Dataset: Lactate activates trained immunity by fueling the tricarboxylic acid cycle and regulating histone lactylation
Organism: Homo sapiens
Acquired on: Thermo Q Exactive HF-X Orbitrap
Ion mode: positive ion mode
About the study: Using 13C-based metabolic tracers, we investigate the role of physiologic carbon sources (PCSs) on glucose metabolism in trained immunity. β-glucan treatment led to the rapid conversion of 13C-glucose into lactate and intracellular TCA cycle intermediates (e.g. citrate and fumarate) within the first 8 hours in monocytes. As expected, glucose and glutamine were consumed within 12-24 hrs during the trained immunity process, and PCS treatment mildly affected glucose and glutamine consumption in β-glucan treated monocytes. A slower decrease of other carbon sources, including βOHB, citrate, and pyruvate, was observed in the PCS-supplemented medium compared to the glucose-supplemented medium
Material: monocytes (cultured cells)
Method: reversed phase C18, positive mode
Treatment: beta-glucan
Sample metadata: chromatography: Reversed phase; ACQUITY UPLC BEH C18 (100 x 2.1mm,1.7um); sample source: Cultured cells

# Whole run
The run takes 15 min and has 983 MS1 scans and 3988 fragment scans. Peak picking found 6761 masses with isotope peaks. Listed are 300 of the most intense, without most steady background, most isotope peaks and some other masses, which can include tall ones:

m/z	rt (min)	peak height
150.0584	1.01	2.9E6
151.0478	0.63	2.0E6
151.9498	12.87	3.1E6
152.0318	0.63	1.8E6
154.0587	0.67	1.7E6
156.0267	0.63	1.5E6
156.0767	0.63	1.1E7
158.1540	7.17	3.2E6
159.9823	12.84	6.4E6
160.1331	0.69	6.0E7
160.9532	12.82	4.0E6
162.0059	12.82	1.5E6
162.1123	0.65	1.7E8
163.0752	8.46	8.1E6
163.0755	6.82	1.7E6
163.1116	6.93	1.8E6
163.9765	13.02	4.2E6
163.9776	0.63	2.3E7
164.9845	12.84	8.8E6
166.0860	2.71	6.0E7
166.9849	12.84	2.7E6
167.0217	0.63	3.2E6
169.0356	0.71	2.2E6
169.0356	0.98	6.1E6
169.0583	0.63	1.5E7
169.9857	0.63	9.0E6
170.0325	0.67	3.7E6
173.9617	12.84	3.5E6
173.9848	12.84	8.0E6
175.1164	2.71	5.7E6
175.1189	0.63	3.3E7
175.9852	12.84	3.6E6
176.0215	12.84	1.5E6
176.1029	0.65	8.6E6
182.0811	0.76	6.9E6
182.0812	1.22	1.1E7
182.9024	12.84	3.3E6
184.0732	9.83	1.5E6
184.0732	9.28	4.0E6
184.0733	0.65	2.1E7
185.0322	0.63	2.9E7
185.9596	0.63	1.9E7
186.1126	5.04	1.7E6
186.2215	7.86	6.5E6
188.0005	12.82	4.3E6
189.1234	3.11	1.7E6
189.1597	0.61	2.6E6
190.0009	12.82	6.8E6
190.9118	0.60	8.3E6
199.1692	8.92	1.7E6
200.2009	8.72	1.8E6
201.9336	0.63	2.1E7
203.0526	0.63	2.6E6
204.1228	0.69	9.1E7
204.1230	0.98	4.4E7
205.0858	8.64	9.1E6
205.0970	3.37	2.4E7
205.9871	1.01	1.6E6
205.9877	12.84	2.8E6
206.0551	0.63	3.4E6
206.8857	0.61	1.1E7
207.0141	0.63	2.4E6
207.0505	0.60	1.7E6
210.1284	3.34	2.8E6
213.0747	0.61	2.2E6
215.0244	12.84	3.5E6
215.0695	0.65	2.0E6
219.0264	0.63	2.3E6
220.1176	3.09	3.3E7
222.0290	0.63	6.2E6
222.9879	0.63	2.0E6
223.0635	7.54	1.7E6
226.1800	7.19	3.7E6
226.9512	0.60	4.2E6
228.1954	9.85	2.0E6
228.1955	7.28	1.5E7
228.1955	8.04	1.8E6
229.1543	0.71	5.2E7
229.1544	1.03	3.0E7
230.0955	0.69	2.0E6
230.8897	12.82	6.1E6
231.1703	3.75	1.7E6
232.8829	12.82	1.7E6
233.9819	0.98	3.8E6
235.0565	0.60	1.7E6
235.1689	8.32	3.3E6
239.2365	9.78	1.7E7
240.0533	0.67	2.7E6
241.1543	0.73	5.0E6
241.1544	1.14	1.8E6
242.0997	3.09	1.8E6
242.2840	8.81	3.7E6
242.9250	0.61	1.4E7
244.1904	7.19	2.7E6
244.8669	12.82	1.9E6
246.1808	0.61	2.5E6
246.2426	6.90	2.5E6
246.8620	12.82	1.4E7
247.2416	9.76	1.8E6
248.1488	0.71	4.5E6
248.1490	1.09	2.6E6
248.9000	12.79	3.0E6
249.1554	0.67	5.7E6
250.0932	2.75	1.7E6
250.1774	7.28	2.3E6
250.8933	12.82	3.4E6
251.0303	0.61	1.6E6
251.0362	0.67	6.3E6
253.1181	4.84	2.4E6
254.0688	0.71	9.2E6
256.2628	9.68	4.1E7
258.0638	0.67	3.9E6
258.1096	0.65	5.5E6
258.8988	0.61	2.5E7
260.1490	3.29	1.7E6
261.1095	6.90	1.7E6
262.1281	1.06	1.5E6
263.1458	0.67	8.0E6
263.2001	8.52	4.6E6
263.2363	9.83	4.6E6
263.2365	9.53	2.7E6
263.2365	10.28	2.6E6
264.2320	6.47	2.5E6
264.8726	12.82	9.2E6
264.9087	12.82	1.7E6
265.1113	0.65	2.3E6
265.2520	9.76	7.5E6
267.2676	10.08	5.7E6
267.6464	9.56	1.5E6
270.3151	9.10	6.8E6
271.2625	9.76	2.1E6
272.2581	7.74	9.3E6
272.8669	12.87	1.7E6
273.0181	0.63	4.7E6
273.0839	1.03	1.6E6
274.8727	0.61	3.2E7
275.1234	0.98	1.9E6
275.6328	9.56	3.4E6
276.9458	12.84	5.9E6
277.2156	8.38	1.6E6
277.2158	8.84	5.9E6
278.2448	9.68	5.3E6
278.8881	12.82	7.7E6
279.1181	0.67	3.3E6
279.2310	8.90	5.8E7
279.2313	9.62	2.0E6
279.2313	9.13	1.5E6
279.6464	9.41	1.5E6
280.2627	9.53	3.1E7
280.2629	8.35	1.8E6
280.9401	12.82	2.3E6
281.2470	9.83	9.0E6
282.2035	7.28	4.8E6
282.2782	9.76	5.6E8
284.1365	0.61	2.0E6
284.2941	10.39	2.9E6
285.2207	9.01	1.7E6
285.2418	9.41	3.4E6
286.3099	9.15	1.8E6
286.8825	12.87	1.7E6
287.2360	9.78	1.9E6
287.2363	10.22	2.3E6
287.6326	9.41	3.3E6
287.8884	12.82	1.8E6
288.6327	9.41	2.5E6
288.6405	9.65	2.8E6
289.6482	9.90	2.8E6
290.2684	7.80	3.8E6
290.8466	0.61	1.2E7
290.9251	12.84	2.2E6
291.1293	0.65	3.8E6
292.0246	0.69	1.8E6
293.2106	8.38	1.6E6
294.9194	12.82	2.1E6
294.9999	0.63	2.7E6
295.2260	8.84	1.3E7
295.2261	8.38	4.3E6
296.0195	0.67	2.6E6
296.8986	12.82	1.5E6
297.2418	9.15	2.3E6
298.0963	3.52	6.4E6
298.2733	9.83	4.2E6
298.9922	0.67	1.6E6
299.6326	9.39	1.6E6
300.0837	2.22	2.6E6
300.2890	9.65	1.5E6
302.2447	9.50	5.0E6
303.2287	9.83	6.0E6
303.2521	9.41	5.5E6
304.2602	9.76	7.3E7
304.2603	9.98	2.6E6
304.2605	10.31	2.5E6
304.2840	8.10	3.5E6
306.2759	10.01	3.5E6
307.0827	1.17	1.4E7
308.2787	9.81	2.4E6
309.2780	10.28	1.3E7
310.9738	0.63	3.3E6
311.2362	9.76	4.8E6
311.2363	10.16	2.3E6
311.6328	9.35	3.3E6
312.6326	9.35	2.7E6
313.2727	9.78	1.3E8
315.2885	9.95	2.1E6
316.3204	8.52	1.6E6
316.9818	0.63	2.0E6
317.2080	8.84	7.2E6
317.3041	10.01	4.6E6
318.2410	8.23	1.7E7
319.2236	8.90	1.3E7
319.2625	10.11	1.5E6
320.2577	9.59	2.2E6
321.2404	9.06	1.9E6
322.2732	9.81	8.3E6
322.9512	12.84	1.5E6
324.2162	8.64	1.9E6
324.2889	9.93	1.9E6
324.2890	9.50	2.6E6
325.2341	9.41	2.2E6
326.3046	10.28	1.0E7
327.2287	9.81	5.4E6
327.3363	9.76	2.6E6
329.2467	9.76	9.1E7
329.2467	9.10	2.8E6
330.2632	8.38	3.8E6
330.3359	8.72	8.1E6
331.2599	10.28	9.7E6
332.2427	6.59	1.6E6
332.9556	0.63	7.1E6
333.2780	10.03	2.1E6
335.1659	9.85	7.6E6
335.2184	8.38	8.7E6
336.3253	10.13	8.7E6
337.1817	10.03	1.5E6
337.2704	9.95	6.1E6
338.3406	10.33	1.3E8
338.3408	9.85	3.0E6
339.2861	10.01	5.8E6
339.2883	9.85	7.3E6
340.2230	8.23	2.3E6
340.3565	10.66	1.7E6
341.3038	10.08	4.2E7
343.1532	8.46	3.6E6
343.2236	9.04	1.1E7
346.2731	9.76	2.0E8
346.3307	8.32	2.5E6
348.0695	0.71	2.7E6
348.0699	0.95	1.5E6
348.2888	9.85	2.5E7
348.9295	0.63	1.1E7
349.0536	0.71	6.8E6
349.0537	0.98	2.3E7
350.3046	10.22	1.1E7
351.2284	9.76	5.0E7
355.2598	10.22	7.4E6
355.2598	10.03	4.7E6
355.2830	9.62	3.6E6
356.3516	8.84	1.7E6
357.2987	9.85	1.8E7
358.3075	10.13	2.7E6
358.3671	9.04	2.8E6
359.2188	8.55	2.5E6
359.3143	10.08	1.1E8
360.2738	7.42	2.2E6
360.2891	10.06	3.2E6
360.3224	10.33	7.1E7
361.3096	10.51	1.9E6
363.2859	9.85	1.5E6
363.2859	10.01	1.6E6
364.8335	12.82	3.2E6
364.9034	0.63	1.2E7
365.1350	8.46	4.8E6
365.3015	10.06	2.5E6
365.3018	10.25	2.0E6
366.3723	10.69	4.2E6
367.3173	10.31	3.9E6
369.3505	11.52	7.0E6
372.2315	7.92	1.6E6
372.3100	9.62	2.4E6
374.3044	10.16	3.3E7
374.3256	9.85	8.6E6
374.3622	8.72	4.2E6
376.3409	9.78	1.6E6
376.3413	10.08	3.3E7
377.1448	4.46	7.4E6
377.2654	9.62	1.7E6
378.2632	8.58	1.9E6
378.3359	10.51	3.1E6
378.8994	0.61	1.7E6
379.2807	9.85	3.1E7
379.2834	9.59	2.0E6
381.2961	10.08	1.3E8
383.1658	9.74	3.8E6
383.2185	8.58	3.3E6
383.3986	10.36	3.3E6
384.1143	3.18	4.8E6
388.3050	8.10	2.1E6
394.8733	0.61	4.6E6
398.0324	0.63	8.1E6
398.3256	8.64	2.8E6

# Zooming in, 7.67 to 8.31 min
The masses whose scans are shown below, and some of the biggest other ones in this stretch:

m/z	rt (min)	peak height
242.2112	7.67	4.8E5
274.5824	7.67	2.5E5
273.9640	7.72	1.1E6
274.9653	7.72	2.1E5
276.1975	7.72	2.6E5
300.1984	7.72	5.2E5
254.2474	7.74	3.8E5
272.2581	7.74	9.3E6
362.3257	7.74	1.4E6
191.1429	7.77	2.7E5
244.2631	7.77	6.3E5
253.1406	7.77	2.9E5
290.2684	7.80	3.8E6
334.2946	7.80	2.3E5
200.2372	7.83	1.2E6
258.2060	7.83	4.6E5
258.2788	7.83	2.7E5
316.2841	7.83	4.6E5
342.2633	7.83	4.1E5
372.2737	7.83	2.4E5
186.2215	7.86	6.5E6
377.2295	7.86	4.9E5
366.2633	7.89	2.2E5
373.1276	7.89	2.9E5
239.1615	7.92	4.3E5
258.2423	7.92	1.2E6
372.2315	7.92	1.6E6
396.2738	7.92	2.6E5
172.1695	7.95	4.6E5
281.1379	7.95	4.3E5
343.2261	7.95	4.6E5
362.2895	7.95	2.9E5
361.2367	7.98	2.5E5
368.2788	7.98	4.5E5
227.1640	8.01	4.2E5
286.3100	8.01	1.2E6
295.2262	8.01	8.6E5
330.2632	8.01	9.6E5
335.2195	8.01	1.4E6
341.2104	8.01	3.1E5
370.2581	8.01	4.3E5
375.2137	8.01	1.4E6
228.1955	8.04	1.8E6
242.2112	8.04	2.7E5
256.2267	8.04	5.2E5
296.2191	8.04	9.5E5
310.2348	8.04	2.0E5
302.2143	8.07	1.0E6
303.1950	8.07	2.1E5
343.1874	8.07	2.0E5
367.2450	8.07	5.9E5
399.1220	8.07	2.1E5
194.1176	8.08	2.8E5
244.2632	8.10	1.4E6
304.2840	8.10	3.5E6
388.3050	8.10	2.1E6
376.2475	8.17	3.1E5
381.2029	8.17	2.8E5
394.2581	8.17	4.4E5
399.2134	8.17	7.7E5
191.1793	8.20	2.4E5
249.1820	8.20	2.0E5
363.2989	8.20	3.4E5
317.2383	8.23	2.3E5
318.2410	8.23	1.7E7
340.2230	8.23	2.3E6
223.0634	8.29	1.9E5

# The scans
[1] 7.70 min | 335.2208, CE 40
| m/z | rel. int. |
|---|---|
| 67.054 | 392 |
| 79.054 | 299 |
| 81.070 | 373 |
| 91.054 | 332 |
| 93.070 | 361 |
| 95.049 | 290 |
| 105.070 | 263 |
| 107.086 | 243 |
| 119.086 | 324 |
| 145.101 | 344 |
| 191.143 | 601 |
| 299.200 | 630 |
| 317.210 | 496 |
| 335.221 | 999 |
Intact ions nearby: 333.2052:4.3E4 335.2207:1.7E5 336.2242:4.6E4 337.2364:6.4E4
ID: Ion formula C20H31O4+; adduct and structure open. Estimated probability 1.00.
Peak assignments: 335.221 = C20H31O4+ precursor | 317.210 = C20H29O3+ loss of H2O | 299.200 = C20H27O2+ loss of 2 H2O | 191.143 = C13H19O+ | 145.101 = C11H13+ | 119.086 = C9H11+ | 107.086 = C8H11+ | 105.070 = C8H9+ | 95.049 = C6H7O+ | 93.070 = C7H9+ | 91.054 = C7H7+ | 81.070 = C6H9+ | 79.054 = C6H7+ | 67.054 = C5H7+

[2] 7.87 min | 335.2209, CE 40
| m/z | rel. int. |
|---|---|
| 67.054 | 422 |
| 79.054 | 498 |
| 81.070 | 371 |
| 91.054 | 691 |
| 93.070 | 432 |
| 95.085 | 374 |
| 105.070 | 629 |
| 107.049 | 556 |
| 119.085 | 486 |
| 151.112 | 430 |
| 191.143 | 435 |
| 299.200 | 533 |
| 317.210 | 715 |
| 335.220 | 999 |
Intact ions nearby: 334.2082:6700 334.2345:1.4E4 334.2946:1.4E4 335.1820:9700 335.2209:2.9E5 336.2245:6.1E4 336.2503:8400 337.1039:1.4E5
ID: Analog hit: Prostaglandin A1 | CCCCCC(O)C=CC1C=CC(=O)C1CCCCCCC(=O)O | [M+H-H2O]+ | delta +15.9949 | +O. That gives C20H31O4+. The formula is firmer than the structure.
Peak assignments: 335.220 = C20H31O4+ precursor | 317.210 = C20H29O3+ loss of H2O | 299.200 = C20H27O2+ loss of 2 H2O | 191.143 = C13H19O+ | 119.085 = C9H11+ | 107.049 = C7H7O+ | 105.070 = C8H9+ | 95.085 = C7H11+ | 93.070 = C7H9+ | 91.054 = C7H7+ | 81.070 = C6H9+ | 79.054 = C6H7+ | 67.054 = C5H7+

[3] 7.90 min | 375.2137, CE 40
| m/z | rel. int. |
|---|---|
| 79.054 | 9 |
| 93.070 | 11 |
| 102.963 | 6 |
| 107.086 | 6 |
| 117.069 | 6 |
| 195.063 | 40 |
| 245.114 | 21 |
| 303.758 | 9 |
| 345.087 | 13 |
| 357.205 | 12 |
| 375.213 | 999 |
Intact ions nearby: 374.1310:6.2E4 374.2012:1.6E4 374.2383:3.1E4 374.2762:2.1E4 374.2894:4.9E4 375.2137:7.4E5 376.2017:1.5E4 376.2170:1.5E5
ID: Ion C20H32NaO5+, likely [M+Na]+ of C20H32O5; structure open. Estimated probability 0.97.
Peak assignments: 375.213 = C20H32NaO5+ precursor | 357.205 = C20H30NaO4+ loss of H2O | 245.114 = C13H18NaO3+ | 195.063 = C8H12NaO4+ | 117.069 = C9H9+ | 107.086 = C8H11+ | 93.070 = C7H9+ | 79.054 = C6H7+

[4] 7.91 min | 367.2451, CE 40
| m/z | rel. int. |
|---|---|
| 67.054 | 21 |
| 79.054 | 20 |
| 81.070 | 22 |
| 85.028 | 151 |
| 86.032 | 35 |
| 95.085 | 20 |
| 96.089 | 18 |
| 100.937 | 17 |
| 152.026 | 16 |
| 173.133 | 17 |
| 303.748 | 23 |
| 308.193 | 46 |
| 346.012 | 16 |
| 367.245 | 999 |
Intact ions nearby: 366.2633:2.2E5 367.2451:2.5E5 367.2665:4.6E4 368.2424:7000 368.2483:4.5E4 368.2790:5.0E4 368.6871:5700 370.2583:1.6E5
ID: Ion formula probably C19H36NaO5+. A better scan would help confirm this. Estimated probability 0.84.
Peak assignments: 367.245 = C19H36NaO5+ precursor | 173.133 = C13H17+ | 95.085 = C7H11+ | 85.028 = C4H5O2+ | 81.070 = C6H9+ | 79.054 = C6H7+ | 67.054 = C5H7+
Structure candidates for C19H36O5 [M+Na]+, most likely first: bempedoic acid, CC(C)(CCCCCC(O)CCCCCC(C)(C)C(=O)O)C(=O)O: 0.35 | other: 0.65

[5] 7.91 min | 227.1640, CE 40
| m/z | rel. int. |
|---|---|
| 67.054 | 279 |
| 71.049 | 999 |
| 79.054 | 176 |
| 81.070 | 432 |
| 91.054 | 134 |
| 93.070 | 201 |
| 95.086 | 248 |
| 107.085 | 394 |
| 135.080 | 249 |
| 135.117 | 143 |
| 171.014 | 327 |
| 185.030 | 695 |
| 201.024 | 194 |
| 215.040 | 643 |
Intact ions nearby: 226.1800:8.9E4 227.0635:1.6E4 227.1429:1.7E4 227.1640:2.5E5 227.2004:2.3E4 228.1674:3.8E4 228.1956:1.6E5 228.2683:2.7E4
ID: Ion C13H23O3+, likely [M+H]+ of C13H22O3; structure open. Estimated probability 0.74.
Peak assignments: 135.117 = C10H15+ loss of C3H8O3 | 107.085 = C8H11+ | 95.086 = C7H11+ | 93.070 = C7H9+ | 91.054 = C7H7+ | 81.070 = C6H9+ | 79.054 = C6H7+ | 71.049 = C4H7O+ | 67.054 = C5H7+

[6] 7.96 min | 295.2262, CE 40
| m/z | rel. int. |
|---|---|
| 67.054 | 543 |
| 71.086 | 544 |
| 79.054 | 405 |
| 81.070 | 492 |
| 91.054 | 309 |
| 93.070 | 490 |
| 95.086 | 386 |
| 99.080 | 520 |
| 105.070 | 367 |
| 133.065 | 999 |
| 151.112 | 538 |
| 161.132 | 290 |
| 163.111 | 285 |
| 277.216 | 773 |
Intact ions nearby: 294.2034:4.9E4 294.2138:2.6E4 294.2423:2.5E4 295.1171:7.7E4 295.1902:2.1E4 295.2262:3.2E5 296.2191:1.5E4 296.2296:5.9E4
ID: Ion formula C18H31O3+; adduct and structure open. Estimated probability 1.00.
Peak assignments: 277.216 = C18H29O2+ loss of H2O | 163.111 = C11H15O+ | 161.132 = C12H17+ | 151.112 = C10H15O+ | 133.065 = C9H9O+ | 105.070 = C8H9+ | 99.080 = C6H11O+ | 95.086 = C7H11+ | 93.070 = C7H9+ | 91.054 = C7H7+ | 81.070 = C6H9+ | 79.054 = C6H7+ | 71.086 = C5H11+ | 67.054 = C5H7+

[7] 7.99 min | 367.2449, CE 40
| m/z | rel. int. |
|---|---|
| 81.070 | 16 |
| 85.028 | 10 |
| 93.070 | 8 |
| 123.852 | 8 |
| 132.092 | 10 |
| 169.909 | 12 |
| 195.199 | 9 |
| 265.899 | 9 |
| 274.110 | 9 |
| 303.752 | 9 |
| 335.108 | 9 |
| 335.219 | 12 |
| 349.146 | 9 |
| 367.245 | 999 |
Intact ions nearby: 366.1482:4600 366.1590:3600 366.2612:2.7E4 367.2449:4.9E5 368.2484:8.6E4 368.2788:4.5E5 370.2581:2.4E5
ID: Ion formula probably C19H36NaO5+. A better scan would help confirm this.

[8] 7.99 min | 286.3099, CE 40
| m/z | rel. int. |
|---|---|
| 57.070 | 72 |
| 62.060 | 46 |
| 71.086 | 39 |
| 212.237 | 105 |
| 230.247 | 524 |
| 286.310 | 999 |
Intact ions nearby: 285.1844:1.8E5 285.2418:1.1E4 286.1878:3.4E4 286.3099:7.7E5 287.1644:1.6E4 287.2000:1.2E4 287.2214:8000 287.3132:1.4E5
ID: Ion formula C18H40NO+; adduct and structure open. Estimated probability 1.00.
Peak assignments: 286.310 = C18H40NO+ precursor | 230.247 = C14H32NO+ loss of C4H8 | 212.237 = C14H30N+ loss of C4H10O | 71.086 = C5H11+ | 62.060 = C2H8NO+ | 57.070 = C4H9+

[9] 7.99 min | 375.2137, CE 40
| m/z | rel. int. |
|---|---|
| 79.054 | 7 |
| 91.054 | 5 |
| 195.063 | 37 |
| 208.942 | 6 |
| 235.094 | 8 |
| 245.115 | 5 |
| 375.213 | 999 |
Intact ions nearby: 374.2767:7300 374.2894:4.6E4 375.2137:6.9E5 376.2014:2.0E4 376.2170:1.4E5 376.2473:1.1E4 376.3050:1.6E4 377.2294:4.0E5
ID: Ion formula C20H32NaO5+; adduct and structure open. Estimated probability 0.96.
Peak assignments: 375.213 = C20H32NaO5+ precursor | 245.115 = C13H18NaO3+ | 235.094 = C11H16NaO4+ | 195.063 = C8H12NaO4+ | 91.054 = C7H7+ | 79.054 = C6H7+
Structure candidates for C20H32O5 [M+Na]+, most likely first: Thromboxane A2, CCCCCC(O)C=CC1OC2CC(O2)C1CC=CCCCC(=O)O: 0.26 | other: 0.74

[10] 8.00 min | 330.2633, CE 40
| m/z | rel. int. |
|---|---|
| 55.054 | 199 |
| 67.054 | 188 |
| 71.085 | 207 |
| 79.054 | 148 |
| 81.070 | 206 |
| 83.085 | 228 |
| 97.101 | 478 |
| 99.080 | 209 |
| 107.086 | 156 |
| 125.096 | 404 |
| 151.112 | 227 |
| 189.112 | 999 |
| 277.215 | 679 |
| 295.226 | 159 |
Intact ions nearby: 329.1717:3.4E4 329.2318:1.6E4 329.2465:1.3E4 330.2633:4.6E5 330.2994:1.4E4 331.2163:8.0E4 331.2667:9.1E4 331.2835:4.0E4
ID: Ion formula C18H36NO4+; adduct and structure open. Estimated probability 1.00.
Peak assignments: 295.226 = C18H31O3+ loss of H2O + NH3 | 277.215 = C18H29O2+ loss of 2 H2O + NH3 | 189.112 = C9H17O4+ | 151.112 = C10H15O+ | 125.096 = C8H13O+ | 107.086 = C8H11+ | 99.080 = C6H11O+ | 97.101 = C7H13+ | 83.085 = C6H11+ | 81.070 = C6H9+ | 79.054 = C6H7+ | 71.085 = C5H11+ | 67.054 = C5H7+ | 55.054 = C4H7+

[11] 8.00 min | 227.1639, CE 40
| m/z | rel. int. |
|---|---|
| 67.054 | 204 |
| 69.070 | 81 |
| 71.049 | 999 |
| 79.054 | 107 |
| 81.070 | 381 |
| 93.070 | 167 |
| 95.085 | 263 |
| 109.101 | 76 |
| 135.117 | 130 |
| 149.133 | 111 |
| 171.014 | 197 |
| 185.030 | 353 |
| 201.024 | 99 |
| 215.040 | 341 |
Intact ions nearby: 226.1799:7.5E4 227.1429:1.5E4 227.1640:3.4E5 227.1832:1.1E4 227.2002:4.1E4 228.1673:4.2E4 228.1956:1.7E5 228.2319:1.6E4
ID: Ion C13H23O3+, likely [M+H]+ of C13H22O3; structure open. Estimated probability 0.76.
Peak assignments: 149.133 = C11H17+ loss of C2H6O3 | 135.117 = C10H15+ loss of C3H8O3 | 109.101 = C8H13+ | 95.085 = C7H11+ | 93.070 = C7H9+ | 81.070 = C6H9+ | 79.054 = C6H7+ | 71.049 = C4H7O+ | 69.070 = C5H9+ | 67.054 = C5H7+

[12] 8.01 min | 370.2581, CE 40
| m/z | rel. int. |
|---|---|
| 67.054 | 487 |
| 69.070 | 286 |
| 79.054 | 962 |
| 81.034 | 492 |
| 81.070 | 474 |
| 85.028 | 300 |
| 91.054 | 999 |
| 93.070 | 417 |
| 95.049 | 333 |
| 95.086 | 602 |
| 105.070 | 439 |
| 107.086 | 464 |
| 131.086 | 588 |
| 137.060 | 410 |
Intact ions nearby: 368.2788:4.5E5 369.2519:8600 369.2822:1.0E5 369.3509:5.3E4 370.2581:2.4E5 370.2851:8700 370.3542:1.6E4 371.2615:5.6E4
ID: Appears at about the same time as scan 3, and together they fit one molecule, C20H32O5, as [M+Na]+ there and [M+NH4]+ here. That would make the ion C20H36NO5+.
Peak assignments: 137.060 = C8H9O2+ | 131.086 = C10H11+ | 107.086 = C8H11+ | 105.070 = C8H9+ | 95.086 = C7H11+ | 95.049 = C6H7O+ | 93.070 = C7H9+ | 91.054 = C7H7+ | 85.028 = C4H5O2+ | 81.070 = C6H9+ | 81.034 = C5H5O+ | 79.054 = C6H7+ | 69.070 = C5H9+ | 67.054 = C5H7+
Structure candidates for C20H32O5 [M+NH4]+, most likely first: PGI2, CCCCCC(O)C=CC1C(O)CC2OC(=CCCCC(=O)O)CC21: 0.11 | Thromboxane A2, CCCCCC(O)C=CC1OC2CC(O2)C1CC=CCCCC(=O)O: 0.07 | other: 0.82

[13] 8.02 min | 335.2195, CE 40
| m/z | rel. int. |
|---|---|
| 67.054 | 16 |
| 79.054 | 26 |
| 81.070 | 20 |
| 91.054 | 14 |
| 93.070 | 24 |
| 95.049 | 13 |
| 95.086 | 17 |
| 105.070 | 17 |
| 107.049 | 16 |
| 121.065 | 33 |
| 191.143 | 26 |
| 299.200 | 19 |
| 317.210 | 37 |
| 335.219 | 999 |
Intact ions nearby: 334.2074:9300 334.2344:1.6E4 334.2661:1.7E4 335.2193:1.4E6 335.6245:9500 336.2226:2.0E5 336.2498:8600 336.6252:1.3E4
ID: Ion formula C18H32NaO4+; adduct and structure open. This ion alone may not settle the call. Estimated probability 0.98.
Peak assignments: 335.219 = C18H32NaO4+ precursor | 317.210 = C18H30NaO3+ loss of H2O | 191.143 = C13H19O+ | 121.065 = C8H9O+ | 107.049 = C7H7O+ | 105.070 = C8H9+ | 95.086 = C7H11+ | 95.049 = C6H7O+ | 93.070 = C7H9+ | 91.054 = C7H7+ | 81.070 = C6H9+ | 79.054 = C6H7+ | 67.054 = C5H7+

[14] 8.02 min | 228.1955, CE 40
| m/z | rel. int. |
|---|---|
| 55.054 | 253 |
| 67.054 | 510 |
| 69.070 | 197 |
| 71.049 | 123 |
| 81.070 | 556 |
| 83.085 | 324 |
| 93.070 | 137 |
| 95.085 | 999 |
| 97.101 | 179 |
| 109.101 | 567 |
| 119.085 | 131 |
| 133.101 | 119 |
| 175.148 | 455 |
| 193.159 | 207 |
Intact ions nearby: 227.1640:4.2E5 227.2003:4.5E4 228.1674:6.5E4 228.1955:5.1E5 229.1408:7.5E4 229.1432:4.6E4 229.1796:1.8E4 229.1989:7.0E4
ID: Ion formula C13H26NO2+; adduct and structure open. Estimated probability 0.99.
Peak assignments: 193.159 = C13H21O+ loss of H2O + NH3 | 175.148 = C13H19+ loss of 2 H2O + NH3 | 133.101 = C10H13+ | 119.085 = C9H11+ | 109.101 = C8H13+ | 97.101 = C7H13+ | 95.085 = C7H11+ | 93.070 = C7H9+ | 83.085 = C6H11+ | 81.070 = C6H9+ | 71.049 = C4H7O+ | 69.070 = C5H9+ | 67.054 = C5H7+ | 55.054 = C4H7+

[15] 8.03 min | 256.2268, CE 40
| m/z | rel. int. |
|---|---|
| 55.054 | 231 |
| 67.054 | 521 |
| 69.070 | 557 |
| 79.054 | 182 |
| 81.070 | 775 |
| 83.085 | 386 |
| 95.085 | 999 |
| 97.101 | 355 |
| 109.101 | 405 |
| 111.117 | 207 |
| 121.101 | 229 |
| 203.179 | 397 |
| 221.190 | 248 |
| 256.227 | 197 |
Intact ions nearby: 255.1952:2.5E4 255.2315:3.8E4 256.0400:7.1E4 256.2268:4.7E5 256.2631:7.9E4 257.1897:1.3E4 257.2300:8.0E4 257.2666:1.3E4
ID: Ion C15H30NO2+, likely [M+NH4]+ of C15H26O2; structure open. Estimated probability 0.88.
Peak assignments: 256.227 = C15H30NO2+ precursor | 221.190 = C15H25O+ loss of H2O + NH3 | 203.179 = C15H23+ loss of 2 H2O + NH3 | 121.101 = C9H13+ | 111.117 = C8H15+ | 109.101 = C8H13+ | 97.101 = C7H13+ | 95.085 = C7H11+ | 83.085 = C6H11+ | 81.070 = C6H9+ | 79.054 = C6H7+ | 69.070 = C5H9+ | 67.054 = C5H7+ | 55.054 = C4H7+

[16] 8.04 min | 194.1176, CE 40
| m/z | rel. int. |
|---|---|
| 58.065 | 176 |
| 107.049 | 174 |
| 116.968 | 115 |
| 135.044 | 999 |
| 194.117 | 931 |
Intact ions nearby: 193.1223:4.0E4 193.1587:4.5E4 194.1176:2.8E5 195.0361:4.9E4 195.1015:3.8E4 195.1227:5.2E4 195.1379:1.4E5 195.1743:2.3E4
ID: [M]+ of C11H16NO2; best candidate, uncertain: (4-carboxyphenyl)methyl-trimethylazanium, C[N+](C)(C)Cc1ccc(C(=O)O)cc1. Estimated probability 0.56.
Peak assignments: 194.117 = C11H16NO2+ precursor | 135.044 = C8H7O2+ loss of C3H9N | 107.049 = C7H7O+ loss of C4H9NO | 58.065 = C3H8N+
Structure candidates for C11H16NO2 [M]+, most likely first: (4-carboxyphenyl)methyl-trimethylazanium, C[N+](C)(C)Cc1ccc(C(=O)O)cc1: 0.56 | (3-carboxyphenyl)methyl-trimethylazanium, C[N+](C)(C)Cc1cccc(C(=O)O)c1: 0.06 | other: 0.38

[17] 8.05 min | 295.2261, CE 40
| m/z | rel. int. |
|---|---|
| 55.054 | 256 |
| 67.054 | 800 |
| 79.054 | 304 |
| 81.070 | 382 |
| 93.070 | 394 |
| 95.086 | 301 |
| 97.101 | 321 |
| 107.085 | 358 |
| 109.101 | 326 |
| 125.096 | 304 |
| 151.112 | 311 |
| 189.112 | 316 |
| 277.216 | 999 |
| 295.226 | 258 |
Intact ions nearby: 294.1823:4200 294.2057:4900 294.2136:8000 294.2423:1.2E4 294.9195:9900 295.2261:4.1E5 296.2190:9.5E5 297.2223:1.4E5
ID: Ion formula C18H31O3+; adduct and structure open. Estimated probability 1.00. Class: Fatty Acyls.
Peak assignments: 295.226 = C18H31O3+ precursor | 277.216 = C18H29O2+ loss of H2O | 151.112 = C10H15O+ | 125.096 = C8H13O+ | 109.101 = C8H13+ | 107.085 = C8H11+ | 97.101 = C7H13+ | 95.086 = C7H11+ | 93.070 = C7H9+ | 81.070 = C6H9+ | 79.054 = C6H7+ | 67.054 = C5H7+ | 55.054 = C4H7+

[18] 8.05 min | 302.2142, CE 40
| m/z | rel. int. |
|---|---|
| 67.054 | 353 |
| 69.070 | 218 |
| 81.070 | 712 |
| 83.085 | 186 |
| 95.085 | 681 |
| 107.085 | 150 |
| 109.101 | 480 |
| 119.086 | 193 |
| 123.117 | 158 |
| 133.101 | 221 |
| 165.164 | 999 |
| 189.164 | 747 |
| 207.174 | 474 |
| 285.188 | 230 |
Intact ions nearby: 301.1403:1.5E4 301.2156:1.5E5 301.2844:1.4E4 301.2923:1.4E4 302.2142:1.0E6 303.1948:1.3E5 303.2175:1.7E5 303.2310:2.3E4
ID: Ion formula probably C16H32NO2S+. Estimated probability 0.81.
Peak assignments: 285.188 = C16H29O2S+ loss of NH3 | 207.174 = C14H23O+ | 189.164 = C14H21+ | 165.164 = C12H21+ | 133.101 = C10H13+ | 123.117 = C9H15+ | 119.086 = C9H11+ | 109.101 = C8H13+ | 107.085 = C8H11+ | 95.085 = C7H11+ | 83.085 = C6H11+ | 81.070 = C6H9+ | 69.070 = C5H9+ | 67.054 = C5H7+

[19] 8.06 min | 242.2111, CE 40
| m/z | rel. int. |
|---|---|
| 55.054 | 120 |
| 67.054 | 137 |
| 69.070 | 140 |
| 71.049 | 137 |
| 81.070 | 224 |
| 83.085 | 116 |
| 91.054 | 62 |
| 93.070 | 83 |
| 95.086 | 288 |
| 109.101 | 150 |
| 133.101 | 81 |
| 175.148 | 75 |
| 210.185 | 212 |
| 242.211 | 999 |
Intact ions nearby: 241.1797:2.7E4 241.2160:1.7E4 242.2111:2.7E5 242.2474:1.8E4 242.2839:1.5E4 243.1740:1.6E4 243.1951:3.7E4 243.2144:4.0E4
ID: Ion C14H28NO2+, likely [M+H]+ of C14H27NO2; structure open. Estimated probability 0.90.
Peak assignments: 242.211 = C14H28NO2+ precursor | 210.185 = C13H24NO+ loss of CH4O | 175.148 = C13H19+ | 133.101 = C10H13+ | 109.101 = C8H13+ | 95.086 = C7H11+ | 93.070 = C7H9+ | 91.054 = C7H7+ | 83.085 = C6H11+ | 81.070 = C6H9+ | 71.049 = C4H7O+ | 69.070 = C5H9+ | 67.054 = C5H7+ | 55.054 = C4H7+

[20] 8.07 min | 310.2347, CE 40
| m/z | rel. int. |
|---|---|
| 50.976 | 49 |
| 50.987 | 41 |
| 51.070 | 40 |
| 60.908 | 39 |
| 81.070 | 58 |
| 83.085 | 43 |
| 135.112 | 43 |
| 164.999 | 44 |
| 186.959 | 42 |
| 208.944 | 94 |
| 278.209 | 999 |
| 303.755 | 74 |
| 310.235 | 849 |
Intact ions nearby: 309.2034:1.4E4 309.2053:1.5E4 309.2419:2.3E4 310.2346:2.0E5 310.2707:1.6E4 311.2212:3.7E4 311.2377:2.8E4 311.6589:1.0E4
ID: Losses from the precursor: CH4O to 278.209. Fragments with one fitting formula: 81.070 C6H9+.

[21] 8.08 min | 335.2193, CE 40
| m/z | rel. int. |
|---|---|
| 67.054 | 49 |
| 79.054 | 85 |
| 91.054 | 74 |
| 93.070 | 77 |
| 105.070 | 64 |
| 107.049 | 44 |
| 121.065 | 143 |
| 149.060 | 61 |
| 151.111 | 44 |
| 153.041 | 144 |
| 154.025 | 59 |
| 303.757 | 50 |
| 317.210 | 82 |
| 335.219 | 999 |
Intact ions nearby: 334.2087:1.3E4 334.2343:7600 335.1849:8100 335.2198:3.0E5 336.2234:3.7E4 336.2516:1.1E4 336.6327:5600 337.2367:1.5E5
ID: Losses from the precursor: H2O to 317.210. Fragments with one fitting formula: 121.065 C8H9O+, 107.049 C7H7O+, 105.070 C8H9+, 93.070 C7H9+, 91.054 C7H7+, 79.054 C6H7+, 67.054 C5H7+. Commonly read as 91.054 (benzyl or tropylium), though other structures fit.

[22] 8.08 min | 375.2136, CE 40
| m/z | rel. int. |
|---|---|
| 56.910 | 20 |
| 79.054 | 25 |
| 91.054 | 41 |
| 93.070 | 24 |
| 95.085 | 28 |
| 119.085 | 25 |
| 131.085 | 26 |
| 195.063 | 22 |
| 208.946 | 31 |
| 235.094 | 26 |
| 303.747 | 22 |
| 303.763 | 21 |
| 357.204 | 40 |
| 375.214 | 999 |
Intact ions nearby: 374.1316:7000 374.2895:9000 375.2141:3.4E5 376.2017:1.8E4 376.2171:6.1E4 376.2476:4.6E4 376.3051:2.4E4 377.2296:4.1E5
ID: Ion formula C20H32NaO5+; adduct and structure open. Estimated probability 0.92.
Peak assignments: 375.214 = C20H32NaO5+ precursor | 357.204 = C20H30NaO4+ loss of H2O | 235.094 = C11H16NaO4+ | 195.063 = C8H12NaO4+ | 131.085 = C10H11+ | 119.085 = C9H11+ | 95.085 = C7H11+ | 93.070 = C7H9+ | 91.054 = C7H7+ | 79.054 = C6H7+
Structure candidates for C20H32O5 [M+Na]+, most likely first: PGI2, CCCCCC(O)C=CC1C(O)CC2OC(=CCCCC(=O)O)CC21: 0.23 | 15-keto-PGF2alpha (LMFA03010026), CCCCCC(=O)C=CC1C(O)CC(O)C1CC=CCCCC(=O)O: 0.05 | Levuglandin D2, CCCCCC(O)C=CC(C(C)=O)C(C=O)CC=CCCCC(=O)O: 0.03 | other: 0.69

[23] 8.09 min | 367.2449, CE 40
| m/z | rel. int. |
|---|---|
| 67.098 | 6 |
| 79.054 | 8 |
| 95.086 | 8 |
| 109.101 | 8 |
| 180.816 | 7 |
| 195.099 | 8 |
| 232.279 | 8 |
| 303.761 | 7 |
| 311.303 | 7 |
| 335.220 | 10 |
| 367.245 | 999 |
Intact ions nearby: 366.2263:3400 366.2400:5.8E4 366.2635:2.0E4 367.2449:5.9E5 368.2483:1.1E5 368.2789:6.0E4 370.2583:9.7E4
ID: Ion C19H36NaO5+, likely [M+Na]+ of C19H36O5; structure open. Estimated probability 0.70.
Peak assignments: 367.245 = C19H36NaO5+ precursor | 335.220 = C18H32NaO4+ loss of CH4O | 195.099 = C9H16NaO3+ | 109.101 = C8H13+ | 95.086 = C7H11+ | 79.054 = C6H7+
Structure candidates for C19H36O5 [M+Na]+, most likely first: bempedoic acid, CC(C)(CCCCCC(O)CCCCCC(C)(C)C(=O)O)C(=O)O: 0.48 | other: 0.52

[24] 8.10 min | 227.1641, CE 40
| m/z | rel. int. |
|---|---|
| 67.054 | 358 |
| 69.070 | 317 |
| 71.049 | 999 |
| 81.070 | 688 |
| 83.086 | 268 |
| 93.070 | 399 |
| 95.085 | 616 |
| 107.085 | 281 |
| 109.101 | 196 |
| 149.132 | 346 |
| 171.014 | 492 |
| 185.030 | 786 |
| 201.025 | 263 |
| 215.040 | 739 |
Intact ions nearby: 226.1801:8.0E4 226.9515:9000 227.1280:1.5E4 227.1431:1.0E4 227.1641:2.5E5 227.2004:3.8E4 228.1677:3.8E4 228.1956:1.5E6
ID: Ion C13H23O3+, likely [M+H]+ of C13H22O3; structure open. Estimated probability 0.76.
Peak assignments: 149.132 = C11H17+ loss of C2H6O3 | 109.101 = C8H13+ | 107.085 = C8H11+ | 95.085 = C7H11+ | 93.070 = C7H9+ | 83.086 = C6H11+ | 81.070 = C6H9+ | 71.049 = C4H7O+ | 69.070 = C5H9+ | 67.054 = C5H7+

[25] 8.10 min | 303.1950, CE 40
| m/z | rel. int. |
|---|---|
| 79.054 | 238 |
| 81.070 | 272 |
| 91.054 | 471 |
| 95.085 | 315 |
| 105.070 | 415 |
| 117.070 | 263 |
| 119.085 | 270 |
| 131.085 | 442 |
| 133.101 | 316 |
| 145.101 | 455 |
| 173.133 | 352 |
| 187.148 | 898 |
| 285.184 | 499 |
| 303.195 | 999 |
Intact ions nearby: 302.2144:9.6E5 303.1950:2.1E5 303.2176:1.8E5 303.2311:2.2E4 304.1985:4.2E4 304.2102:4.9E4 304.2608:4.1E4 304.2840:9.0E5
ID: Ion formula C19H27O3+; adduct and structure open. Estimated probability 0.99.
Peak assignments: 303.195 = C19H27O3+ precursor | 285.184 = C19H25O2+ loss of H2O | 187.148 = C14H19+ | 173.133 = C13H17+ | 145.101 = C11H13+ | 133.101 = C10H13+ | 131.085 = C10H11+ | 119.085 = C9H11+ | 117.070 = C9H9+ | 105.070 = C8H9+ | 95.085 = C7H11+ | 91.054 = C7H7+ | 81.070 = C6H9+ | 79.054 = C6H7+

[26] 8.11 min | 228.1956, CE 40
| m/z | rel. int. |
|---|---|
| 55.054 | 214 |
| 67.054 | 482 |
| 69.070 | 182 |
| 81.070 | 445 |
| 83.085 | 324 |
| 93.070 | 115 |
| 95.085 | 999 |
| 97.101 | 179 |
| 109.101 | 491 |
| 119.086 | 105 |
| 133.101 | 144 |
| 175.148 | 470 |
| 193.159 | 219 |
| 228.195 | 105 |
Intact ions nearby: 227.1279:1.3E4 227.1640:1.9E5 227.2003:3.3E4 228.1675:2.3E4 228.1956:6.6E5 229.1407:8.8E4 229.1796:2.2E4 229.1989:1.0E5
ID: Ion formula C13H26NO2+; adduct and structure open. Estimated probability 0.98.
Peak assignments: 228.195 = C13H26NO2+ precursor | 193.159 = C13H21O+ loss of H2O + NH3 | 175.148 = C13H19+ loss of 2 H2O + NH3 | 133.101 = C10H13+ | 119.086 = C9H11+ | 109.101 = C8H13+ | 97.101 = C7H13+ | 95.085 = C7H11+ | 93.070 = C7H9+ | 83.085 = C6H11+ | 81.070 = C6H9+ | 69.070 = C5H9+ | 67.054 = C5H7+ | 55.054 = C4H7+

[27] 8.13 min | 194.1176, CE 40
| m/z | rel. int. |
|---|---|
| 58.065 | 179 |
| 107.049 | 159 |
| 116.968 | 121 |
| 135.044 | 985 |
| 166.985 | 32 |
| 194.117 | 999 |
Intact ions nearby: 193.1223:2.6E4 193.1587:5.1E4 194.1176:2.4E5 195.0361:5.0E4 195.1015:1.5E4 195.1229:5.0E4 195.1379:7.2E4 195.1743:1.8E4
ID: [M]+ of C11H16NO2; best candidate, uncertain: (4-carboxyphenyl)methyl-trimethylazanium, C[N+](C)(C)Cc1ccc(C(=O)O)cc1. Estimated probability 0.56.
Peak assignments: 194.117 = C11H16NO2+ precursor | 135.044 = C8H7O2+ loss of C3H9N | 107.049 = C7H7O+ loss of C4H9NO | 58.065 = C3H8N+
Structure candidates for C11H16NO2 [M]+, most likely first: (4-carboxyphenyl)methyl-trimethylazanium, C[N+](C)(C)Cc1ccc(C(=O)O)cc1: 0.56 | (3-carboxyphenyl)methyl-trimethylazanium, C[N+](C)(C)Cc1cccc(C(=O)O)c1: 0.06 | other: 0.38

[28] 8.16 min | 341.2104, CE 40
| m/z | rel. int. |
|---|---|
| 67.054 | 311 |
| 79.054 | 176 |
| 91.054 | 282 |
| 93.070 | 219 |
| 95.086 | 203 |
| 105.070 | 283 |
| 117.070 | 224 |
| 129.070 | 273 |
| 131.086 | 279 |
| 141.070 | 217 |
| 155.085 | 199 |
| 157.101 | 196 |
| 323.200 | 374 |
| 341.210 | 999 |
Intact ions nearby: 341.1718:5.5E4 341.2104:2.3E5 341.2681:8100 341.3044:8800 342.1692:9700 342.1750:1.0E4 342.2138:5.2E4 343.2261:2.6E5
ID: Ion formula C22H29O3+; adduct and structure open. Estimated probability 0.99.
Peak assignments: 341.210 = C22H29O3+ precursor | 323.200 = C22H27O2+ loss of H2O | 157.101 = C12H13+ | 155.085 = C12H11+ | 141.070 = C11H9+ | 131.086 = C10H11+ | 129.070 = C10H9+ | 117.070 = C9H9+ | 105.070 = C8H9+ | 95.086 = C7H11+ | 93.070 = C7H9+ | 91.054 = C7H7+ | 79.054 = C6H7+ | 67.054 = C5H7+

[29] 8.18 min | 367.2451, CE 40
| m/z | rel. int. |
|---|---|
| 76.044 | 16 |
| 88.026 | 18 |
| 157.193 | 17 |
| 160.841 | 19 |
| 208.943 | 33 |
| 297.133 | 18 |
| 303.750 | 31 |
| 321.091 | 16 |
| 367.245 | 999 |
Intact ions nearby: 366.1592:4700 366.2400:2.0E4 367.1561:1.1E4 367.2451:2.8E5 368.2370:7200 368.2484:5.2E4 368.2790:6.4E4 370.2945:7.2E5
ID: Ion formula probably C19H36NaO5+. A better scan would help confirm this.

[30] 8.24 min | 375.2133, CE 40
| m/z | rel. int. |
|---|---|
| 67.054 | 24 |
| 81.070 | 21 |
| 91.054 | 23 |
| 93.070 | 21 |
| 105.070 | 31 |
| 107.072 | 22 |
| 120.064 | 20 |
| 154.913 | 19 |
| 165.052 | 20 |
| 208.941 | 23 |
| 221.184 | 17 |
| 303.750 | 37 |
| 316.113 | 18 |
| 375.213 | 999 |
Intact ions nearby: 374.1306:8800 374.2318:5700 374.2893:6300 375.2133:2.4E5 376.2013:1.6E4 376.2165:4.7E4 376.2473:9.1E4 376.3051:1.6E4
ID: Ion formula probably C20H32NaO5+.

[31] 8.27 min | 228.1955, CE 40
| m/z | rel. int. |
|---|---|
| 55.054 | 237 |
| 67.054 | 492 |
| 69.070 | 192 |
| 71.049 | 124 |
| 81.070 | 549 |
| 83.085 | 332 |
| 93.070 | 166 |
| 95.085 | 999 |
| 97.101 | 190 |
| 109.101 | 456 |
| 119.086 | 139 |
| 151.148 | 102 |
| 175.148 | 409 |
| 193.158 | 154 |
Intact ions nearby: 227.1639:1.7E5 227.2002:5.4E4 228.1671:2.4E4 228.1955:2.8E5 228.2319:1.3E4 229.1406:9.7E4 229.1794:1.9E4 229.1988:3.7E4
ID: Ion formula C13H26NO2+; adduct and structure open. Estimated probability 1.00.
Peak assignments: 193.158 = C13H21O+ loss of H2O + NH3 | 175.148 = C13H19+ loss of 2 H2O + NH3 | 151.148 = C11H19+ loss of C2H7NO2 | 119.086 = C9H11+ | 109.101 = C8H13+ | 97.101 = C7H13+ | 95.085 = C7H11+ | 93.070 = C7H9+ | 83.085 = C6H11+ | 81.070 = C6H9+ | 71.049 = C4H7O+ | 69.070 = C5H9+ | 67.054 = C5H7+ | 55.054 = C4H7+

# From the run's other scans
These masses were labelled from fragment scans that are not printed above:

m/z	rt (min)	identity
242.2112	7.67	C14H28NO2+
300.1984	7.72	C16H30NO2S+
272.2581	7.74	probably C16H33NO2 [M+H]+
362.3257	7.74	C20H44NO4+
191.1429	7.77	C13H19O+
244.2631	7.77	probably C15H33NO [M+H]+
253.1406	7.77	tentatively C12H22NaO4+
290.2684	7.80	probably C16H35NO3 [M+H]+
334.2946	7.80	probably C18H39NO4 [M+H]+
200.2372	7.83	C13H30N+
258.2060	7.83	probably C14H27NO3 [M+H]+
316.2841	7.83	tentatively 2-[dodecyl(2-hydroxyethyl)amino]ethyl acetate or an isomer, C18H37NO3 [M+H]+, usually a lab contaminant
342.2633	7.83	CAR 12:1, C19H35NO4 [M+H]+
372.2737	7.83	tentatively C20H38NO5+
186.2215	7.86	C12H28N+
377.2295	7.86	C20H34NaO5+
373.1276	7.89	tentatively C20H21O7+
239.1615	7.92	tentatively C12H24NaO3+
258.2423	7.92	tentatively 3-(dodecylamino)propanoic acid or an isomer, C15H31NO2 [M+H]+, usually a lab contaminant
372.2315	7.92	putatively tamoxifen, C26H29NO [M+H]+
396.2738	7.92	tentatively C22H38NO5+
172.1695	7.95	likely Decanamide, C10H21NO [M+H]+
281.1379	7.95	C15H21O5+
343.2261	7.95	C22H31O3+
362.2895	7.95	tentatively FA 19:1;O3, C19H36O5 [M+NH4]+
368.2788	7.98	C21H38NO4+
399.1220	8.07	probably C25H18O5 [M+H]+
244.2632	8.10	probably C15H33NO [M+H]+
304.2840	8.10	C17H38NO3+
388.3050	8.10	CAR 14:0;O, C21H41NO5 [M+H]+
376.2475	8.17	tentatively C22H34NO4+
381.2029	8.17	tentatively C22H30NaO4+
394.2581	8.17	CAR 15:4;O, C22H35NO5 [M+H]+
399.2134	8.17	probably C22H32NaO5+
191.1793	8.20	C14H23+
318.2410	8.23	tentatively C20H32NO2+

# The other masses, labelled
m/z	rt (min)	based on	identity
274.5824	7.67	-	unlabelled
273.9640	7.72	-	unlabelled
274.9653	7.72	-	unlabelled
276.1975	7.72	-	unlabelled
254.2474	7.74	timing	probably [M+H-H2O]+ of the molecule that gives 272.2581 (C16H33NO2)
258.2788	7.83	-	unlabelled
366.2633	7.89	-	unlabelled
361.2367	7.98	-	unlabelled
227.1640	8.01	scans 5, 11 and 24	probably C13H22O3 [M+H]+
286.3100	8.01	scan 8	C18H40NO+
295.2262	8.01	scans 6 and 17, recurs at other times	C18H31O3+ (perhaps background, or a peak's tail)
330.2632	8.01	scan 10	C18H36NO4+
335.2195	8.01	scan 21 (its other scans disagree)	unlabelled
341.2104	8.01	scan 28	C22H29O3+
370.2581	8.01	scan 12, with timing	probably [M+NH4]+ of the molecule that gives 375.2137 (C20H32O5)
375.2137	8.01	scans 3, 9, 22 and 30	probably C20H32O5 [M+Na]+
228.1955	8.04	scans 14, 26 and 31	C13H26NO2+
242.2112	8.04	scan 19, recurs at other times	probably C14H27NO2 [M+H]+ (perhaps background, or a peak's tail)
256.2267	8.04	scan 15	probably C15H26O2 [M+NH4]+
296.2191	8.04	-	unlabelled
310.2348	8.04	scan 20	unlabelled
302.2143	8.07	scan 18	tentatively C16H32NO2S+
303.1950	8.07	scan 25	C19H27O3+
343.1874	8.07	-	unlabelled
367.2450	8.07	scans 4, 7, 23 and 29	probably C19H36O5 [M+Na]+
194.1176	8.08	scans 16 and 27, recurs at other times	tentatively (4-carboxyphenyl)methyl-trimethylazanium, C11H16NO2 [M]+, usually a lab contaminant (perhaps background, or a peak's tail)
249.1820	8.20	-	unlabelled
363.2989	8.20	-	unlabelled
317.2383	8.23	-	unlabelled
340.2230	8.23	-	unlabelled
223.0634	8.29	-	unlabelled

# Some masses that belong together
- At 7.74 min, 2 masses probably come from one molecule, C16H33NO2: 272.2581 [M+H]+ and 254.2474 [M+H-H2O]+.
- At 8.01 min, 2 masses probably come from one molecule, C20H32O5: 375.2137 [M+Na]+ and 370.2581 [M+NH4]+.